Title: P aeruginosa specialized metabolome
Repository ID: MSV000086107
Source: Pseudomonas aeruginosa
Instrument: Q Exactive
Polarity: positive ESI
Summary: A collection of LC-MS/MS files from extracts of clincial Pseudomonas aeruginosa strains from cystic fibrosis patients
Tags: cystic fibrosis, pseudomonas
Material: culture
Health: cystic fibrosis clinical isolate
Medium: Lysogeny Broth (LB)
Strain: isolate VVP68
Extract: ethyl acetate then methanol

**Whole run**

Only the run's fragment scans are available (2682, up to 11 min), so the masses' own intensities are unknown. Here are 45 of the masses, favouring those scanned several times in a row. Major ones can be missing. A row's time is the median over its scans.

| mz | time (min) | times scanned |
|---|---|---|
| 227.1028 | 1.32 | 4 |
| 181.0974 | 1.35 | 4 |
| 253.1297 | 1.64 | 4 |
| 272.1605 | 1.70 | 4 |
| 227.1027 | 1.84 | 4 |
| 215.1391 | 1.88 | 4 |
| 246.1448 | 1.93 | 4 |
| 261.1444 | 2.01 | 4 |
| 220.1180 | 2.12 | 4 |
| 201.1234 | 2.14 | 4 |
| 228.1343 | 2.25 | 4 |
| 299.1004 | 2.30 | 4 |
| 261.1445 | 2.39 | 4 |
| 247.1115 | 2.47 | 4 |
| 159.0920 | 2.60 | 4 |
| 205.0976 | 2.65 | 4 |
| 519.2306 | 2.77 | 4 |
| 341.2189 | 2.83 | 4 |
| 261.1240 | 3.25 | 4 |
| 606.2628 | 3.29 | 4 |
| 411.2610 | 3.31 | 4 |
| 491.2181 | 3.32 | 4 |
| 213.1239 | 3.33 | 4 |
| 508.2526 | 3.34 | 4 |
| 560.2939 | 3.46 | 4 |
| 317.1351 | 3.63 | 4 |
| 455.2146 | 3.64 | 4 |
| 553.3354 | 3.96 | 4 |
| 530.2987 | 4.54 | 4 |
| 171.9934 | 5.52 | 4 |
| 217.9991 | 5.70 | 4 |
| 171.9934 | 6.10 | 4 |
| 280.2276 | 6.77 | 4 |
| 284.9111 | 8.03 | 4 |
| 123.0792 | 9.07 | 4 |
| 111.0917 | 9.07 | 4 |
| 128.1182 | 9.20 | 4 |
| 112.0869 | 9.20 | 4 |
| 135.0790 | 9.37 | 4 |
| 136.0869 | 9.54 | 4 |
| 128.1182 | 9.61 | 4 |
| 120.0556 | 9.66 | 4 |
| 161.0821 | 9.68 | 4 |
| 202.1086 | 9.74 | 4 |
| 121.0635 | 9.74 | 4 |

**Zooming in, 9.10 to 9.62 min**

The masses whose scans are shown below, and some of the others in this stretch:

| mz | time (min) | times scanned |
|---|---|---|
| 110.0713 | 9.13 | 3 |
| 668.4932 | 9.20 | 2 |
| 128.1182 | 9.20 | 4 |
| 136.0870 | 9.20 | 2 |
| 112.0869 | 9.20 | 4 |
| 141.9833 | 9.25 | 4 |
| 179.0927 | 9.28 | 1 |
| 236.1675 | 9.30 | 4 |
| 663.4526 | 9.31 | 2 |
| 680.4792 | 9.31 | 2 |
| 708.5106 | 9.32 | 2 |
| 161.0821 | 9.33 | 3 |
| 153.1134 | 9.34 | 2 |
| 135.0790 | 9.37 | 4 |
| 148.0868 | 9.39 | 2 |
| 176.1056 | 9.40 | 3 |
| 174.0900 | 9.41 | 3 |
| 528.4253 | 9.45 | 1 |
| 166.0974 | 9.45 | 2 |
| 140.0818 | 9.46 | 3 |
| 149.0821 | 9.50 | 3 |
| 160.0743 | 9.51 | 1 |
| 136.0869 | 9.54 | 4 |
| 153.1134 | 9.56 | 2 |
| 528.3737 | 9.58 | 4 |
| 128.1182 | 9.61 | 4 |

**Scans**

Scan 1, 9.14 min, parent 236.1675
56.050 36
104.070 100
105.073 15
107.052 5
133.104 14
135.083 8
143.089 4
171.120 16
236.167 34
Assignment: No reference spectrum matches. Formula candidates: C11H26NO2S+, score 0.35. By mass alone: 104.070 C4H10NO2+.

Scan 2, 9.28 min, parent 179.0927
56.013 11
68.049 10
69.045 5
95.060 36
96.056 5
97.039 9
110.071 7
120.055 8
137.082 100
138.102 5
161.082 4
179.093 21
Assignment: C8H11N4O+; most likely C8H10N4O as [M+H]+. No structure assigned. Estimated probability 0.89. Likely class: Azoles.
Structure candidates for C8H10N4O [M+H]+, most likely first: 5-methyl-3-[(4-methylpyrazol-1-yl)methyl]-1,2,4-oxadiazole, Cc1cnn(Cc2noc(C)n2)c1: 0.11; 5-methyl-3-[(5-methylpyrazol-1-yl)methyl]-1,2,4-oxadiazole, Cc1nc(Cn2nccc2C)no1: 0.05; 5-methyl-3-[(3-methylpyrazol-1-yl)methyl]-1,2,4-oxadiazole, Cc1ccn(Cc2noc(C)n2)n1: 0.04; not listed: 0.80
Peak formulas, by exact mass: m/z 56.013 C2H2NO+; m/z 68.049 C4H6N+; m/z 69.045 C3H5N2+; m/z 95.060 C5H7N2+; m/z 96.056 C4H6N3+; m/z 97.039 C4H5N2O+; m/z 110.071 C5H8N3+; m/z 120.055 C6H6N3+; m/z 137.082 C6H9N4+; m/z 161.082 C8H9N4+; m/z 179.093 precursor

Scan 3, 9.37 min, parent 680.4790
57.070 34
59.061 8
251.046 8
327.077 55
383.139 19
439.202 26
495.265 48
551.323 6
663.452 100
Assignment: [M+NH4]+ of C42H63O4P, probably Tris(2,4-di-tert-butylphenyl)phosphate, CC(C)(C)c1ccc(OP(=O)(Oc2ccc(C(C)(C)C)cc2C(C)(C)C)Oc2ccc(C(C)(C)C)cc2C(C)(C)C)c(C(C)(C)C)c1. Estimated probability 0.73. Likely class: Organic phosphoric acids and derivatives.
Structure candidates for C42H63O4P [M+NH4]+, most likely first: Tris(2,4-di-tert-butylphenyl)phosphate, CC(C)(C)c1ccc(OP(=O)(Oc2ccc(C(C)(C)C)cc2C(C)(C)C)Oc2ccc(C(C)(C)C)cc2C(C)(C)C)c(C(C)(C)C)c1: 0.73; not listed: 0.27
Peak formulas, by exact mass: m/z 57.070 C4H9+; m/z 251.046 C12H12O4P+; m/z 327.077 C18H16O4P+; m/z 383.139 C22H24O4P+; m/z 439.202 C26H32O4P+; m/z 495.265 C30H40O4P+; m/z 663.452 C42H64O4P+

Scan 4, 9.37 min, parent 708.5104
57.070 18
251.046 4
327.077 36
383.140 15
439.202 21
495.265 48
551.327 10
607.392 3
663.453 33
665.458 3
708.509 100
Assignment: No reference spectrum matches. Formula candidates: C46H66N3O3+, score 0.08. Precursor loses C2H7N to 663.453. By mass alone: 57.070 C4H9+.

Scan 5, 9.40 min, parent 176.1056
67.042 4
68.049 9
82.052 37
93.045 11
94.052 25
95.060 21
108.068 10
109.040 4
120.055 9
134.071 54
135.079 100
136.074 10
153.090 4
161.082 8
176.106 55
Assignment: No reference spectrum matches. Formula: undetermined. By mass alone: 134.071 C7H8N3+, 120.055 C6H6N3+, 68.049 C4H6N+.

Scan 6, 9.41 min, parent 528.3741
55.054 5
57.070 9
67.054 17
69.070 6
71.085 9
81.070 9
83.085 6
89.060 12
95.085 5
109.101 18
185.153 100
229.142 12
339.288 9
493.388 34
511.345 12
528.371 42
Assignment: Tentatively CCCCCCCCC(=O)OCCOCCOCCOCCOCCOCCOCCOCCO (C25H50O10, [M+NH4]+). Estimated probability 0.53. Likely class: Fatty Acyls.
Structure candidates for C25H50O10 [M+NH4]+, most likely first: CCCCCCCCC(=O)OCCOCCOCCOCCOCCOCCOCCOCCO: 0.53; not listed: 0.47
Peak formulas, by exact mass: m/z 55.054 C4H7+; m/z 57.070 C4H9+; m/z 67.054 C5H7+; m/z 69.070 C5H9+; m/z 71.085 C5H11+; m/z 81.070 C6H9+; m/z 83.085 C6H11+; m/z 89.060 C4H9O2+; m/z 95.085 C7H11+; m/z 109.101 C8H13+; m/z 185.153 C11H21O2+; m/z 528.371 precursor

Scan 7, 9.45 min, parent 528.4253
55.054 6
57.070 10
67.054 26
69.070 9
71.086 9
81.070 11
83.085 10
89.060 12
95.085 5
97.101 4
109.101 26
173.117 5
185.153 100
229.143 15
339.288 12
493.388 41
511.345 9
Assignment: Best ion formula, uncertain: C30H58NO6+.
Peak formulas, by exact mass: m/z 55.054 C4H7+; m/z 57.070 C4H9+; m/z 67.054 C5H7+; m/z 69.070 C5H9+; m/z 71.086 C5H11+; m/z 81.070 C6H9+; m/z 83.085 C6H11+; m/z 95.085 C7H11+; m/z 97.101 C7H13+; m/z 109.101 C8H13+; m/z 173.117 C9H17O3+; m/z 185.153 C11H21O2+; m/z 229.143 C12H21O4+; m/z 339.288 C21H39O3+; m/z 493.388 C30H53O5+

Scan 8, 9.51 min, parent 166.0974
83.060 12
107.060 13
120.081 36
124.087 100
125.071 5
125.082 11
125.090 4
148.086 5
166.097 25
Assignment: C8H12N3O+; most likely C8H11N3O as [M+H]+. No structure assigned. Estimated probability 0.86.
Peak formulas, by exact mass: m/z 83.060 C4H7N2+; m/z 107.060 C6H7N2+; m/z 124.087 C6H10N3+; m/z 125.071 C6H9N2O+; m/z 148.086 C8H10N3+; m/z 166.097 precursor

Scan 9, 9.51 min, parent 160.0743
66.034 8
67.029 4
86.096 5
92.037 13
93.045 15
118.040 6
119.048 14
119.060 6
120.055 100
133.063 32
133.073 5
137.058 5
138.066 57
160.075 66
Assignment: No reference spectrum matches. Formula: undetermined. Precursor loses HCN to 133.063. By mass alone: 120.055 C6H6N3+, 119.060 C7H7N2+, 118.040 C6H4N3+, 93.045 C5H5N2+, 86.096 C5H12N+, 66.034 C4H4N+.

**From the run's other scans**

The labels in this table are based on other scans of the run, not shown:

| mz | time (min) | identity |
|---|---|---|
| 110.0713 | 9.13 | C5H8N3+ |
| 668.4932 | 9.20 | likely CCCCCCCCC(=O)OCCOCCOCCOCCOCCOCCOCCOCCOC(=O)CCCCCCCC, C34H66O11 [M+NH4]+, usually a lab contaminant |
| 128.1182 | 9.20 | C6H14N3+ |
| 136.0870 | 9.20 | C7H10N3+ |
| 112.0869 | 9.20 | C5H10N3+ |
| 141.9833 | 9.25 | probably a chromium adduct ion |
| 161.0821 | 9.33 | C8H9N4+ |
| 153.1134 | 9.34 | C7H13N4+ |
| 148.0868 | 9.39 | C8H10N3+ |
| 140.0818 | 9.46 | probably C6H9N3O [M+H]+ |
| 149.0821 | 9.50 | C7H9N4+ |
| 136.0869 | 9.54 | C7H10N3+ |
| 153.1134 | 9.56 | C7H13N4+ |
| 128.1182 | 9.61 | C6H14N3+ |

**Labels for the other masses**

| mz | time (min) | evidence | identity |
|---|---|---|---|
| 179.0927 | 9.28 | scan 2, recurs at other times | probably C8H10N4O [M+H]+ (perhaps background, or a peak's tail) |
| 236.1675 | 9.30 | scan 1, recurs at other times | unassigned (perhaps background, or a peak's tail) |
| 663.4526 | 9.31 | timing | probably [M+H]+ of the molecule that gives 680.4792 (likely Tris(2,4-di-tert-butylphenyl)phosphate), usually a lab contaminant |
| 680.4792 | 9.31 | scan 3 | likely Tris(2,4-di-tert-butylphenyl)phosphate, C42H63O4P [M+NH4]+, usually a lab contaminant |
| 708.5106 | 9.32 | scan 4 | unassigned |
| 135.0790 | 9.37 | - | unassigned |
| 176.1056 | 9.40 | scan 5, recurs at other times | unassigned (perhaps background, or a peak's tail) |
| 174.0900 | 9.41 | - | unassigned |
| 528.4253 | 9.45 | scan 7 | tentatively C30H58NO6+ |
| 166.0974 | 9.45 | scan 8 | probably C8H11N3O [M+H]+ |
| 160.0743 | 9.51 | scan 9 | unassigned |
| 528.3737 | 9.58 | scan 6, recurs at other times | tentatively CCCCCCCCC(=O)OCCOCCOCCOCCOCCOCCOCCOCCO, C25H50O10 [M+NH4]+, usually a lab contaminant (perhaps background, or a peak's tail) |

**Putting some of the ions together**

- At 9.31 min, 2 masses probably come from one molecule, likely Tris(2,4-di-tert-butylphenyl)phosphate (C42H63O4P), usually a lab contaminant: 680.4792 [M+NH4]+ and 663.4526 [M+H]+.